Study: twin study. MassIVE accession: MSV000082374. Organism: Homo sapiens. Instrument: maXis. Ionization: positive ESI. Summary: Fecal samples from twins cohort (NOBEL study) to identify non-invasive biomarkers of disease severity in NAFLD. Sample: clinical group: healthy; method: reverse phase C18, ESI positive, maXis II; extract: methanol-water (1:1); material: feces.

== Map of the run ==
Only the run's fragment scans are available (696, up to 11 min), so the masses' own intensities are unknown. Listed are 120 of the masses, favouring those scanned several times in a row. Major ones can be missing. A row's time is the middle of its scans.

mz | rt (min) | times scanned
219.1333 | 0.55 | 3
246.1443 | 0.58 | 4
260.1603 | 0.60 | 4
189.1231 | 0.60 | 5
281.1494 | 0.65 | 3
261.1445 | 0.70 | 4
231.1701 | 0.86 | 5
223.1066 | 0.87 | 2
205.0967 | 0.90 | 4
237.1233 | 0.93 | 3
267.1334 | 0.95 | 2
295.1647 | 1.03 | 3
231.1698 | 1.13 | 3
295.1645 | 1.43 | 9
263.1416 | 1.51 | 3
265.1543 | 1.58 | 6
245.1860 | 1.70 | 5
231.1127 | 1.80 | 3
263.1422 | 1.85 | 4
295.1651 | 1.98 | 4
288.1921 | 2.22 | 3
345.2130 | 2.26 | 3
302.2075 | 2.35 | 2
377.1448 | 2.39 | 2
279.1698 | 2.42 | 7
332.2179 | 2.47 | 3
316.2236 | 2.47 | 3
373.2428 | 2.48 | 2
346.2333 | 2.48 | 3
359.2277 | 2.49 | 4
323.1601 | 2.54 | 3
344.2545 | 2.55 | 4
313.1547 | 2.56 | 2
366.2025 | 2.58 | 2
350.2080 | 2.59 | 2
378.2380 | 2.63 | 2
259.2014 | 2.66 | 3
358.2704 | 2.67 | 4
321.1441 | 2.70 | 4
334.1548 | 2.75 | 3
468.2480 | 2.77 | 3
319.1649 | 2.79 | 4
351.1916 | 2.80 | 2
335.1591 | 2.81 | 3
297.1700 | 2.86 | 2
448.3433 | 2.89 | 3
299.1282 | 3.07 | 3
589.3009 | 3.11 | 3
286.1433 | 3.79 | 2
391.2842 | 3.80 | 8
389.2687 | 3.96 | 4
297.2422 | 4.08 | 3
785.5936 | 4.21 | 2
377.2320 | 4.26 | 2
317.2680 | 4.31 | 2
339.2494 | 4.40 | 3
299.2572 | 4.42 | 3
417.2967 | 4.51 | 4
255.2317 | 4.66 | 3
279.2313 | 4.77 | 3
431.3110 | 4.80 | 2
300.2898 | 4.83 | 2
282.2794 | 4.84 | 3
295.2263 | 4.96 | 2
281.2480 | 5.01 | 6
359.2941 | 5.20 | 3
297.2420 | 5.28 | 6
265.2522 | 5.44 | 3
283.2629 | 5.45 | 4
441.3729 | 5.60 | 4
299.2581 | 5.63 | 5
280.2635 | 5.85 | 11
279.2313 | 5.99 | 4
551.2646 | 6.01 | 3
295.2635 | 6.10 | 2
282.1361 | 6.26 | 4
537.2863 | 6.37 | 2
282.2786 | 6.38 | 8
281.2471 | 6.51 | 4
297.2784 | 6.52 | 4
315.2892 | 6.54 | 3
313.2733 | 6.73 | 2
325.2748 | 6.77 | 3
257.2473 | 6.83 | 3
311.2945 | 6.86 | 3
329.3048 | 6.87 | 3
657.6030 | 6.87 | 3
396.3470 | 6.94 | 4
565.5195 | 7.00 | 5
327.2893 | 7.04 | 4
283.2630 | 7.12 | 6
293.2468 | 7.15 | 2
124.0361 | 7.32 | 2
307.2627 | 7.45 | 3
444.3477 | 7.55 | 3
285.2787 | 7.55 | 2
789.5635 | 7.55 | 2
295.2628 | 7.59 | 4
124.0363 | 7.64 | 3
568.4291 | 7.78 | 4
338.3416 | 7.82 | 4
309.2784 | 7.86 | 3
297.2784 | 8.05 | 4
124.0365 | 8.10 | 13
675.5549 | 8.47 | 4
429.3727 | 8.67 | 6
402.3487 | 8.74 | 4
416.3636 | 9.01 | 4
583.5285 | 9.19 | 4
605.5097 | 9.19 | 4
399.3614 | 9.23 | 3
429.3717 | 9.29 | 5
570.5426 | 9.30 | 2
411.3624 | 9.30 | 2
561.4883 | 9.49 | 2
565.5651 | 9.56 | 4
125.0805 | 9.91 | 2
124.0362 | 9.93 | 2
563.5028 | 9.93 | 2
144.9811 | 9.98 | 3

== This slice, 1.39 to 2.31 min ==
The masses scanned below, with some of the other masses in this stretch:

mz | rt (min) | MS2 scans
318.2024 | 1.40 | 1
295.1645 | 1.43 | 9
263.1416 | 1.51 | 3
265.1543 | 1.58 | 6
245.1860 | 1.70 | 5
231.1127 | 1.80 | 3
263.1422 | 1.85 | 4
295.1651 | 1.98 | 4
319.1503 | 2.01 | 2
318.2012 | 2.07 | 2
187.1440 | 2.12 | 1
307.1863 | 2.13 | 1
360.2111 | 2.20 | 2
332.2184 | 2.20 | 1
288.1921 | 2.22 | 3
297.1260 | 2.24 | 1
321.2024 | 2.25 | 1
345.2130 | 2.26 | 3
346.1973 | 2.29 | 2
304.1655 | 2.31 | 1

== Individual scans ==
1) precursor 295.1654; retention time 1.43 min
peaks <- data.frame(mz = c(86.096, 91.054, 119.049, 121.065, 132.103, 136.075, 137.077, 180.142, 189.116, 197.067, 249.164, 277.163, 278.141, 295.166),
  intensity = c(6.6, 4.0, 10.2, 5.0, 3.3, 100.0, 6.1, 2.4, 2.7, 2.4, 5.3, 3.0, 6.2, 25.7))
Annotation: [M+H]+ of C15H22N2O4; a weak lead is H-Tyr-Leu-OH, CC(C)CC(NC(=O)C(N)Cc1ccc(O)cc1)C(=O)O or something close to it. Likely class: Carboxylic acids and derivatives. A better scan would help confirm this.
Peak formulas, by exact mass: m/z 86.096 C5H12N+ | m/z 119.049 C8H7O+ | m/z 121.065 C8H9O+ | m/z 136.075 C8H10NO+ | m/z 295.166 C15H23N2O4+ precursor
Candidates for C15H22N2O4 [M+H]+, with the chance of each: H-Tyr-Leu-OH, CC(C)CC(NC(=O)C(N)Cc1ccc(O)cc1)C(=O)O: 0.13 | H-Tyr-Ile-OH, CCC(C)C(NC(=O)C(N)Cc1ccc(O)cc1)C(=O)O: 0.08 | CCCCC(NC(=O)C(N)Cc1ccc(O)cc1)C(=O)O: 0.04 | none of these: 0.75

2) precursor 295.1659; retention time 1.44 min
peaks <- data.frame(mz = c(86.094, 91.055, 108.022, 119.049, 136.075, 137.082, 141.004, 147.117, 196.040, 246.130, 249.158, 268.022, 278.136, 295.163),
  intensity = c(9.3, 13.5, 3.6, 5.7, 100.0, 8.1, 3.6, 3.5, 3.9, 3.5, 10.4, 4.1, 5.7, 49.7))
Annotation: [M+H]+ of C15H22N2O4; a weak lead is H-Tyr-Leu-OH, CC(C)CC(NC(=O)C(N)Cc1ccc(O)cc1)C(=O)O or something close to it. Likely class: Carboxylic acids and derivatives. A better scan would help confirm this.
Peak formulas, by exact mass: m/z 91.055 C7H7+ | m/z 119.049 C8H7O+ | m/z 136.075 C8H10NO+ | m/z 295.163 C15H23N2O4+ precursor
Candidates for C15H22N2O4 [M+H]+, with the chance of each: H-Tyr-Leu-OH, CC(C)CC(NC(=O)C(N)Cc1ccc(O)cc1)C(=O)O: 0.13 | H-Tyr-Ile-OH, CCC(C)C(NC(=O)C(N)Cc1ccc(O)cc1)C(=O)O: 0.08 | CCCCC(NC(=O)C(N)Cc1ccc(O)cc1)C(=O)O: 0.04 | none of these: 0.75

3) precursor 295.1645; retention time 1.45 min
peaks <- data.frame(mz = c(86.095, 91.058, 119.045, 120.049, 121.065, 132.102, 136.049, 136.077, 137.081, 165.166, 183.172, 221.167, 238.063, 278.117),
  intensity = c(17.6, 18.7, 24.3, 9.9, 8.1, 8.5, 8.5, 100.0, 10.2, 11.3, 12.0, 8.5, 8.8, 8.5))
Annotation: The ion is C15H23N2O4+. A better scan would help confirm this.

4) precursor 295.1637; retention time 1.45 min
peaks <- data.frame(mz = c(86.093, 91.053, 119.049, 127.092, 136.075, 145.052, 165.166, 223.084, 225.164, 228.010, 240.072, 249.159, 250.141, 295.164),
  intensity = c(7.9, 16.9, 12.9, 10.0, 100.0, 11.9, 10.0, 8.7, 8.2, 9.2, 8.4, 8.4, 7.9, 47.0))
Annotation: [M+H]+ of C15H22N2O4; a weak lead is H-Tyr-Leu-OH, CC(C)CC(NC(=O)C(N)Cc1ccc(O)cc1)C(=O)O or something close to it. Likely class: Carboxylic acids and derivatives. A better scan would help confirm this.
Peak formulas, by exact mass: m/z 119.049 C8H7O+ | m/z 136.075 C8H10NO+ | m/z 145.052 C9H7NO+• | m/z 249.159 C14H21N2O2+ loss of CH2O2 | m/z 295.164 C15H23N2O4+ precursor
Candidates for C15H22N2O4 [M+H]+, with the chance of each: H-Tyr-Leu-OH, CC(C)CC(NC(=O)C(N)Cc1ccc(O)cc1)C(=O)O: 0.20 | CCCCC(NC(=O)C(N)Cc1ccc(O)cc1)C(=O)O: 0.04 | H-Tyr-Ile-OH, CCC(C)C(NC(=O)C(N)Cc1ccc(O)cc1)C(=O)O: 0.04 | none of these: 0.72

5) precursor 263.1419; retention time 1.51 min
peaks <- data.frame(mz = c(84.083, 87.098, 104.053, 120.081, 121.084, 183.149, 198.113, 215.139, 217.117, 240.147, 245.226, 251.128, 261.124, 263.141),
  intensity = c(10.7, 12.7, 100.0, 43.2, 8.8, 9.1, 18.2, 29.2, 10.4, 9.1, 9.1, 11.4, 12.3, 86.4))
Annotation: [M+H]+ of C11H22N2O3S; a weak lead is Met-Leu, CSCCC(N)C(=O)NC(CC(C)C)C(=O)O or something close to it. Likely class: Carboxylic acids and derivatives.
Peak formulas, by exact mass: m/z 104.053 C4H10NS+ | m/z 120.081 C8H10N+ | m/z 183.149 C10H19N2O+ loss of CH4O2S | m/z 198.113 C10H16NO3+ | m/z 215.139 C10H19N2O3+ loss of CH4S | m/z 263.141 C11H23N2O3S+ precursor

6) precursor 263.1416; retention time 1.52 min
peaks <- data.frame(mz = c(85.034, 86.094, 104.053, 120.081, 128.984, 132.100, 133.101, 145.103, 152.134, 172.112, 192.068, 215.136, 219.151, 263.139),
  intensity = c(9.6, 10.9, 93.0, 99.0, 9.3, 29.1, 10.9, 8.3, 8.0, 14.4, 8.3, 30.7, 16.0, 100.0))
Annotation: Mass differences fit CO2 to 219.151. Formula: undetermined. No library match.

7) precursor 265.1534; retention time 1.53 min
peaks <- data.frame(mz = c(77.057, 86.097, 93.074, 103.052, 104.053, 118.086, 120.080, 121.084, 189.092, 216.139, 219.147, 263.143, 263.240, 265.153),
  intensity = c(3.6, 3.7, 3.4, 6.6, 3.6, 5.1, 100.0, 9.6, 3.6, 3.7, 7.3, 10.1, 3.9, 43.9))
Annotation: [M+H]+ of C14H20N2O3; a weak lead is Phenylalanylvaline, CC(C)C(NC(=O)C(N)Cc1ccccc1)C(=O)O or something close to it. A better scan would help confirm this.
Peak formulas, by exact mass: m/z 118.086 C5H12NO2+ | m/z 120.080 C8H10N+ | m/z 265.153 C14H21N2O3+ precursor
Candidates for C14H20N2O3 [M+H]+, with the chance of each: Phenylalanylvaline, CC(C)C(NC(=O)C(N)Cc1ccccc1)C(=O)O: 0.31 | none of these: 0.69

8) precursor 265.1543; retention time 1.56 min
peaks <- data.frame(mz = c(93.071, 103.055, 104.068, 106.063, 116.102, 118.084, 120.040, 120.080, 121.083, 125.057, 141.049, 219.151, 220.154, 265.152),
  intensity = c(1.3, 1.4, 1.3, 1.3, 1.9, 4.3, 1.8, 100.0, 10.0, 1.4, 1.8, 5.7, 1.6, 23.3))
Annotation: Likely formula C14H20N2O3 ([M+H]+, ion C14H21N2O3+). A better scan would help confirm this.
Peak formulas, by exact mass: m/z 120.080 C8H10N+ | m/z 265.152 C14H21N2O3+ precursor

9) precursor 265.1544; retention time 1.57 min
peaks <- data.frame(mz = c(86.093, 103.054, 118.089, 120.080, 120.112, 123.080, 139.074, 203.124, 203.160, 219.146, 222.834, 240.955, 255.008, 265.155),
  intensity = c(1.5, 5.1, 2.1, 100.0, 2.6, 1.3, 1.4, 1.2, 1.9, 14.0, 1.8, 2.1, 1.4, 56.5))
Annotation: [M+H]+ of C14H20N2O3; a weak lead is Phenylalanylvaline, CC(C)C(NC(=O)C(N)Cc1ccccc1)C(=O)O or something close to it. A better scan would help confirm this.
Peak formulas, by exact mass: m/z 103.054 C8H7+ | m/z 120.080 C8H10N+ | m/z 265.155 C14H21N2O3+ precursor
Candidates for C14H20N2O3 [M+H]+, with the chance of each: Phenylalanylvaline, CC(C)C(NC(=O)C(N)Cc1ccccc1)C(=O)O: 0.20 | none of these: 0.80

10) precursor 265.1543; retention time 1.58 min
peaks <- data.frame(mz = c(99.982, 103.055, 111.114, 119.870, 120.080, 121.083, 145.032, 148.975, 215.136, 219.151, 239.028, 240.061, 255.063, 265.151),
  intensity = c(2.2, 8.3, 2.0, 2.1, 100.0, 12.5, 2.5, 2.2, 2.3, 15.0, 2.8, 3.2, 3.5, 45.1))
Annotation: [M+H]+ of C14H20N2O3; a weak lead is Phenylalanylvaline, CC(C)C(NC(=O)C(N)Cc1ccccc1)C(=O)O or something close to it. A better scan would help confirm this.
Peak formulas, by exact mass: m/z 103.055 C8H7+ | m/z 120.080 C8H10N+ | m/z 265.151 C14H21N2O3+ precursor
Candidates for C14H20N2O3 [M+H]+, with the chance of each: Phenylalanylvaline, CC(C)C(NC(=O)C(N)Cc1ccccc1)C(=O)O: 0.20 | none of these: 0.80

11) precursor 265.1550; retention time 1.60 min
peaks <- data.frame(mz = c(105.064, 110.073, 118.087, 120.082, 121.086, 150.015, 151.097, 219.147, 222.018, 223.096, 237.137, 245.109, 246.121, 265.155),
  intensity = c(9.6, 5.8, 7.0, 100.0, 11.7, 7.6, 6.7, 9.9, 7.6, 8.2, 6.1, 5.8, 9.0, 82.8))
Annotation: The ion is C14H21N2O3+. A better scan would help confirm this.

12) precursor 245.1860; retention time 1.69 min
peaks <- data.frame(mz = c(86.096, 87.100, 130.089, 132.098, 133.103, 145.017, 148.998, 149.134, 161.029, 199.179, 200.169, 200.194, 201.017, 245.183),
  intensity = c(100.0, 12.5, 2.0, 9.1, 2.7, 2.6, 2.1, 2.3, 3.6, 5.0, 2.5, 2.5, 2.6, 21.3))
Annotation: Likely formula C12H24N2O3 ([M+H]+, ion C12H25N2O3+). A better scan would help confirm this.
Peak formulas, by exact mass: m/z 86.096 C5H12N+ | m/z 245.183 C12H25N2O3+ precursor
Candidates for C12H24N2O3 [M+H]+, with the chance of each: Leucylleucine, CC(C)CC(N)C(=O)NC(CC(C)C)C(=O)O: 0.25 | H-Leu-Ile-OH, CCC(C)C(NC(=O)C(N)CC(C)C)C(=O)O: 0.10 | H-Ile-Leu-OH, CCC(C)C(N)C(=O)NC(CC(C)C)C(=O)O: 0.05 | none of these: 0.60

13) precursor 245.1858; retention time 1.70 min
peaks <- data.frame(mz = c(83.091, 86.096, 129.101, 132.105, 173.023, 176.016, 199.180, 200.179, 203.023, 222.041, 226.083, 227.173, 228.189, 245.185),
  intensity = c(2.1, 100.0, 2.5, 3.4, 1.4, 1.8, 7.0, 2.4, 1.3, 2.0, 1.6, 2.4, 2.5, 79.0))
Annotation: Likely formula C12H24N2O3 ([M+H]+, ion C12H25N2O3+). Likely class: Carboxylic acids and derivatives. A better scan would help confirm this.
Peak formulas, by exact mass: m/z 86.096 C5H12N+ | m/z 199.180 C11H23N2O+ loss of CH2O2 | m/z 245.185 C12H25N2O3+ precursor
Candidates for C12H24N2O3 [M+H]+, with the chance of each: Leucylleucine, CC(C)CC(N)C(=O)NC(CC(C)C)C(=O)O: 0.20 | H-Leu-Ile-OH, CCC(C)C(NC(=O)C(N)CC(C)C)C(=O)O: 0.09 | none of these: 0.71

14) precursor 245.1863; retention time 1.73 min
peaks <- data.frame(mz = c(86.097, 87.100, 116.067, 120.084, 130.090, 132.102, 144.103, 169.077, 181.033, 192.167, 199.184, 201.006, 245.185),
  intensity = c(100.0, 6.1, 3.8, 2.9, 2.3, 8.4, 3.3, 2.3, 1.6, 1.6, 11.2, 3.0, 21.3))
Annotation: Likely formula C12H24N2O3 ([M+H]+, ion C12H25N2O3+). Likely class: Carboxylic acids and derivatives. A better scan would help confirm this.
Peak formulas, by exact mass: m/z 86.097 C5H12N+ | m/z 132.102 C6H14NO2+ | m/z 245.185 C12H25N2O3+ precursor
Candidates for C12H24N2O3 [M+H]+, with the chance of each: H-Leu-Ile-OH, CCC(C)C(NC(=O)C(N)CC(C)C)C(=O)O: 0.06 | Leucylleucine, CC(C)CC(N)C(=O)NC(CC(C)C)C(=O)O: 0.04 | none of these: 0.90

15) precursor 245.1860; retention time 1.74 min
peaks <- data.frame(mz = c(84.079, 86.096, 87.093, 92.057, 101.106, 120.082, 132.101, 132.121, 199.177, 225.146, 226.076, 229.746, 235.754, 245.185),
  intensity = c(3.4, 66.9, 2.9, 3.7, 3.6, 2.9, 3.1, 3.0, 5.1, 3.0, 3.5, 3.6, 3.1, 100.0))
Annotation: Likely formula C12H24N2O3 ([M+H]+, ion C12H25N2O3+). Likely class: Carboxylic acids and derivatives.
Peak formulas, by exact mass: m/z 86.096 C5H12N+ | m/z 101.106 C5H13N2+ | m/z 132.101 C6H14NO2+ | m/z 245.185 C12H25N2O3+ precursor
Candidates for C12H24N2O3 [M+H]+, with the chance of each: H-Leu-Ile-OH, CCC(C)C(NC(=O)C(N)CC(C)C)C(=O)O: 0.07 | Leucylleucine, CC(C)CC(N)C(=O)NC(CC(C)C)C(=O)O: 0.05 | none of these: 0.88

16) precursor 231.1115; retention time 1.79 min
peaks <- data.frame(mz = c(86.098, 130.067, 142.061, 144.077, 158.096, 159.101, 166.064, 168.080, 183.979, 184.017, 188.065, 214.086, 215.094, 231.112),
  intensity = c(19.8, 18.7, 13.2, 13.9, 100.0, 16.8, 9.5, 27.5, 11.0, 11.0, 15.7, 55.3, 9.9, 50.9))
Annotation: [M+H]+ of C13H14N2O2, probably Tetrahydroharman-3-carboxylic acid, CC1NC(C(=O)O)Cc2c1[nH]c1ccccc21. Likely class: Harmala alkaloids. A better scan would help confirm this.
Peak formulas, by exact mass: m/z 158.096 C11H12N+ loss of C2H3NO2 | m/z 166.064 C12H8N+ | m/z 168.080 C12H10N+ loss of CH5NO2 | m/z 214.086 C13H12NO2+ loss of NH3 | m/z 231.112 C13H15N2O2+ precursor
Candidates for C13H14N2O2 [M+H]+, with the chance of each: Tetrahydroharman-3-carboxylic acid, CC1NC(C(=O)O)Cc2c1[nH]c1ccccc21: 0.77 | none of these: 0.23

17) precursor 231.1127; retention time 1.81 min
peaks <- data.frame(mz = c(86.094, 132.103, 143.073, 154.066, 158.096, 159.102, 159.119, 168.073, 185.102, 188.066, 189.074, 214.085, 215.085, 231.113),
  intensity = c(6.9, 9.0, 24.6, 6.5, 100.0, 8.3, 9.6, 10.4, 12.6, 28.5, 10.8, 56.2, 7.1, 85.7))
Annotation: Likely formula C13H14N2O2 ([M+H]+, ion C13H15N2O2+).
Peak formulas, by exact mass: m/z 143.073 C10H9N+• | m/z 154.066 C11H8N+ loss of C2H7NO2 | m/z 158.096 C11H12N+ loss of C2H3NO2 | m/z 214.085 C13H12NO2+ loss of NH3 | m/z 231.113 C13H15N2O2+ precursor
Candidates for C13H14N2O2 [M+H]+, with the chance of each: Tetrahydroharman-3-carboxylic acid, CC1NC(C(=O)O)Cc2c1[nH]c1ccccc21: 0.14 | N-[2-(2-methyl-1H-indol-3-yl)ethyl]-2-oxoacetamide, Cc1[nH]c2ccccc2c1CCNC(=O)C=O: 0.03 | none of these: 0.83

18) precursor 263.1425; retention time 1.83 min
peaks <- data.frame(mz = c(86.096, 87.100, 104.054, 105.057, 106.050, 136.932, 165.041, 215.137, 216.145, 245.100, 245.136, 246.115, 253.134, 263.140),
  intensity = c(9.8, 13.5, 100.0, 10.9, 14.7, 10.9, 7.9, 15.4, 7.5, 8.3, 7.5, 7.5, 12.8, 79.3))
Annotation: Best ion formula, uncertain: C11H23N2O3S+. Likely class: Carboxylic acids and derivatives.
Peak formulas, by exact mass: m/z 86.096 C5H12N+ | m/z 104.054 C4H10NS+ | m/z 106.050 C3H8NO3+ | m/z 246.115 C11H20NO3S+ loss of NH3 | m/z 263.140 C11H23N2O3S+ precursor
Candidates for C11H22N2O3S [M+H]+, with the chance of each: methionylisoleucine, CCC(C)C(NC(=O)C(N)CCSC)C(=O)O: 0.13 | Met-Leu, CSCCC(N)C(=O)NC(CC(C)C)C(=O)O: 0.04 | none of these: 0.83

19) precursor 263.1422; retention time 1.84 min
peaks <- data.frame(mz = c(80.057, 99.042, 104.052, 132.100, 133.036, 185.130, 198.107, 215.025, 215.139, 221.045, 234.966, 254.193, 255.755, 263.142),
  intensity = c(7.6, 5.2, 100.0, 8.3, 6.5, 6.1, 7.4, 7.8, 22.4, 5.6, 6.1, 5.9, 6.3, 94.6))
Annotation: Likely formula C11H22N2O3S ([M+H]+, ion C11H23N2O3S+). Likely class: Carboxylic acids and derivatives.
Peak formulas, by exact mass: m/z 104.052 C4H10NS+ | m/z 215.139 C10H19N2O3+ loss of CH4S | m/z 263.142 C11H23N2O3S+ precursor

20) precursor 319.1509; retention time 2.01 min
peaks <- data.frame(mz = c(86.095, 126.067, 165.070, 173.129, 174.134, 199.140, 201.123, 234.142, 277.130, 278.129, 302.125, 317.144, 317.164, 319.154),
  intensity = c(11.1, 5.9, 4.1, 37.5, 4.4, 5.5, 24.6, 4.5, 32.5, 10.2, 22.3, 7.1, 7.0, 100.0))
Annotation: Mass differences fit NH3 to 302.125. Formula: undetermined. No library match.

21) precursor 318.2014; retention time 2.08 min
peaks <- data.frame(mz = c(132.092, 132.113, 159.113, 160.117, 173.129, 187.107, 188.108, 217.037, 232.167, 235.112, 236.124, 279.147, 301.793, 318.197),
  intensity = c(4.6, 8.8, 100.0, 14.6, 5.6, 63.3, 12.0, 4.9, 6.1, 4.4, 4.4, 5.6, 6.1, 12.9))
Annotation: Likely formula C14H27N3O5 ([M+H]+, ion C14H28N3O5+). A better scan would help confirm this.
Peak formulas, by exact mass: m/z 132.113 C5H14N3O+ | m/z 159.113 C7H15N2O2+ | m/z 173.129 C8H17N2O2+ | m/z 187.107 C8H15N2O3+ | m/z 236.124 C8H18N3O5+ loss of C6H10
Candidates for C14H27N3O5 [M+H]+, with the chance of each: Ser-Val-Ile, CCC(C)C(NC(=O)C(NC(=O)C(N)CO)C(C)C)C(=O)O: 0.16 | Ser-Ile-Val, CCC(C)C(NC(=O)C(N)CO)C(=O)NC(C(=O)O)C(C)C: 0.09 | Ser-Leu-Val, CC(C)CC(NC(=O)C(N)CO)C(=O)NC(C(=O)O)C(C)C: 0.08 | Ser-Val-Leu, CC(C)CC(NC(=O)C(NC(=O)C(N)CO)C(C)C)C(=O)O: 0.06 | Leu-Ser-Val, CC(C)CC(N)C(=O)NC(CO)C(=O)NC(C(=O)O)C(C)C: 0.06 | none of these: 0.55

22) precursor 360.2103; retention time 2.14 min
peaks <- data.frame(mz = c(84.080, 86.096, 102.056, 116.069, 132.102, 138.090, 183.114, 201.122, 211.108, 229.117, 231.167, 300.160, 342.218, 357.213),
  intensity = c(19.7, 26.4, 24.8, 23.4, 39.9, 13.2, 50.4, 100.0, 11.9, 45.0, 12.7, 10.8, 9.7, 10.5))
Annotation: Likely formula C16H29N3O6 ([M+H]+, ion C16H30N3O6+). A better scan would help confirm this.
Peak formulas, by exact mass: m/z 84.080 C5H10N+ | m/z 86.096 C5H12N+ | m/z 132.102 C6H14NO2+ | m/z 201.122 C9H17N2O3+ | m/z 211.108 C10H15N2O3+ | m/z 229.117 C10H17N2O4+
Candidates for C16H29N3O6 [M+H]+, with the chance of each: Asp-Ile-Leu, CCC(C)C(NC(=O)C(N)CC(=O)O)C(=O)NC(CC(C)C)C(=O)O: 0.10 | Glu-Val-Leu, CC(C)CC(NC(=O)C(NC(=O)C(N)CCC(=O)O)C(C)C)C(=O)O: 0.10 | Glu-Val-Ile, CCC(C)C(NC(=O)C(NC(=O)C(N)CCC(=O)O)C(C)C)C(=O)O: 0.06 | Asp-Ile-Ile, CCC(C)C(NC(=O)C(NC(=O)C(N)CC(=O)O)C(C)CC)C(=O)O: 0.05 | none of these: 0.69

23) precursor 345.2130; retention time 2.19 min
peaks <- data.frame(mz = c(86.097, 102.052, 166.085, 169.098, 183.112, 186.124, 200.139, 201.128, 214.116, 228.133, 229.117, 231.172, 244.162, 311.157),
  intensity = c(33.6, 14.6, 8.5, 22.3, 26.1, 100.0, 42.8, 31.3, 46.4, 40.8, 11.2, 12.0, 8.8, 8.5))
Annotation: Best ion formula, uncertain: C15H29N4O5+. A better scan would help confirm this.
Peak formulas, by exact mass: m/z 86.097 C5H12N+ | m/z 183.112 C9H15N2O2+ | m/z 200.139 C9H18N3O2+ | m/z 228.133 C10H18N3O3+ | m/z 229.117 C10H17N2O4+ | m/z 231.172 C14H21N3+•
Candidates for C15H28N4O5 [M+H]+, with the chance of each: Asn-Ile-Val, CCC(C)C(NC(=O)C(N)CC(N)=O)C(=O)NC(C(=O)O)C(C)C: 0.04 | Val-Asn-Ile, CCC(C)C(NC(=O)C(CC(N)=O)NC(=O)C(N)C(C)C)C(=O)O: 0.04 | COC(=O)C(C)(C)NC(=O)C(CC(C)C)NC(=O)CNC(=O)CN: 0.03 | Asn-Val-Ile, CCC(C)C(NC(=O)C(NC(=O)C(N)CC(N)=O)C(C)C)C(=O)O: 0.03 | none of these: 0.86

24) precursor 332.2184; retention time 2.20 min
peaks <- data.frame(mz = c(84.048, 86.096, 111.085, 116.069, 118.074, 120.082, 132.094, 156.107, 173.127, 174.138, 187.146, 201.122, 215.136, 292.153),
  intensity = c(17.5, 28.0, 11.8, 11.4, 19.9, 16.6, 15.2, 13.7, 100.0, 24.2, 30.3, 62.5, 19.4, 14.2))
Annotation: The ion is C15H30N3O5+. A better scan would help confirm this.

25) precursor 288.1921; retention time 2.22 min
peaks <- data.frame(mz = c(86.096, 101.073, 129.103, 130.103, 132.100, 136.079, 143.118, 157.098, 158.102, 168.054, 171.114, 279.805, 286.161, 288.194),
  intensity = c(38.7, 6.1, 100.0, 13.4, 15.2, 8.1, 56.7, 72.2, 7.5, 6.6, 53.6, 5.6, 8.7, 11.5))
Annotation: Likely formula C13H25N3O4 ([M+H]+, ion C13H26N3O4+). A better scan would help confirm this.
Peak formulas, by exact mass: m/z 86.096 C5H12N+ | m/z 129.103 C6H13N2O+ | m/z 143.118 C7H15N2O+ | m/z 288.194 C13H26N3O4+ precursor
Candidates for C13H25N3O4 [M+H]+, with the chance of each: Gly-Val-Ile, CCC(C)C(NC(=O)C(NC(=O)CN)C(C)C)C(=O)O: 0.14 | Gly-Val-Leu, CC(C)CC(NC(=O)C(NC(=O)CN)C(C)C)C(=O)O: 0.09 | none of these: 0.77

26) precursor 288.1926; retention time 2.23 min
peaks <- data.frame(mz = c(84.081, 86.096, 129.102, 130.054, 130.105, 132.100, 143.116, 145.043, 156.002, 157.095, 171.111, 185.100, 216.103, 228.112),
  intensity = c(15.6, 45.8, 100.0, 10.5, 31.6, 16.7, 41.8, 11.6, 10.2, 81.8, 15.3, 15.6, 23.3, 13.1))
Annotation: Best ion formula, uncertain: C13H26N3O4+. A better scan would help confirm this. Some main peaks are unassigned, so the spectrum may be mixed.

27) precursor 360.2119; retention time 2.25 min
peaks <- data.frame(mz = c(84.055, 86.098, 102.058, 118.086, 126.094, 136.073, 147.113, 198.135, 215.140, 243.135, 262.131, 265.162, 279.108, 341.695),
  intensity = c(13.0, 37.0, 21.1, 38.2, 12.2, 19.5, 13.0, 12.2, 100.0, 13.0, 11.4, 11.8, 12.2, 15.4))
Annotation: Best ion formula, uncertain: C16H30N3O6+.

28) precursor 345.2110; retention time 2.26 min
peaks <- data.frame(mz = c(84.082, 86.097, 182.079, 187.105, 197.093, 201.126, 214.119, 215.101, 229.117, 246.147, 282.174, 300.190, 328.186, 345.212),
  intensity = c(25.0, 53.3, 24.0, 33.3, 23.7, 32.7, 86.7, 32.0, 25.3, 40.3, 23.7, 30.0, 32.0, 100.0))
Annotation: Mass differences fit CH3NO to 300.190. Small ions: 86.097 C5H12N+. Often a marker: 86.097 (leucine or isoleucine immonium); isomers are possible. Candidate ion formulas, none certain: C15H29N4O5+ 0.41. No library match.

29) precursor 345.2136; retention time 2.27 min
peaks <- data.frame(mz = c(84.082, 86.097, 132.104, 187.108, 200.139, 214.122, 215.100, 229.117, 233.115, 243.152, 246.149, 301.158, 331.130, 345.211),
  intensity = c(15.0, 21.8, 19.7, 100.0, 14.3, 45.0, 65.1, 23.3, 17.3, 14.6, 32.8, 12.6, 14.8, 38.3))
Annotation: Best ion formula, uncertain: C15H29N4O5+. A better scan would help confirm this.
Peak formulas, by exact mass: m/z 86.097 C5H12N+ | m/z 187.108 C8H15N2O3+ | m/z 200.139 C9H18N3O2+ | m/z 214.122 C14H16NO+ | m/z 229.117 C10H17N2O4+ | m/z 233.115 C12H15N3O2+• | m/z 345.211 C15H29N4O5+ precursor
Candidates for C15H28N4O5 [M+H]+, with the chance of each: Asn-Ile-Val, CCC(C)C(NC(=O)C(N)CC(N)=O)C(=O)NC(C(=O)O)C(C)C: 0.04 | Val-Asn-Ile, CCC(C)C(NC(=O)C(CC(N)=O)NC(=O)C(N)C(C)C)C(=O)O: 0.04 | COC(=O)C(C)(C)NC(=O)C(CC(C)C)NC(=O)CNC(=O)CN: 0.03 | Asn-Val-Ile, CCC(C)C(NC(=O)C(NC(=O)C(N)CC(N)=O)C(C)C)C(=O)O: 0.03 | none of these: 0.86

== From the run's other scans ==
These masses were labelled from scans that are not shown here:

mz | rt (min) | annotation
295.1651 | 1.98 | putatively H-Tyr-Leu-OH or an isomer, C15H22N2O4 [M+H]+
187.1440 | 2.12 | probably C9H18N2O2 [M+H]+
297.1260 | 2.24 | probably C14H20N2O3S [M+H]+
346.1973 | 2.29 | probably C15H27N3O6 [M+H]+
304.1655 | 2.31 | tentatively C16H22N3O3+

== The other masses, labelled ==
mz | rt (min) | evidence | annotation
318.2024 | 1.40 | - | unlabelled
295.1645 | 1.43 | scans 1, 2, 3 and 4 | tentatively H-Tyr-Leu-OH or an isomer, C15H22N2O4 [M+H]+
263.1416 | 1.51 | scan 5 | tentatively Met-Leu or an isomer, C11H22N2O3S [M+H]+
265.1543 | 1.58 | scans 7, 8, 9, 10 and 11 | tentatively Phenylalanylvaline or an isomer, C14H20N2O3 [M+H]+
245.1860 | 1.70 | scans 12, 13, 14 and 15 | probably C12H24N2O3 [M+H]+
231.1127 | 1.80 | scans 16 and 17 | likely Tetrahydroharman-3-carboxylic acid, C13H14N2O2 [M+H]+
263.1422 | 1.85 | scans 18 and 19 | probably C11H22N2O3S [M+H]+
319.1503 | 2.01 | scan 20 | unlabelled
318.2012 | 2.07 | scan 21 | probably C14H27N3O5 [M+H]+
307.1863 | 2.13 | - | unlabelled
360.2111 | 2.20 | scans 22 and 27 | probably C16H29N3O6 [M+H]+
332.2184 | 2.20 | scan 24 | probably C15H30N3O5+
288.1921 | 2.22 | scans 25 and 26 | probably C13H25N3O4 [M+H]+
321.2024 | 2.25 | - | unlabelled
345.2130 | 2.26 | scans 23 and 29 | tentatively C15H29N4O5+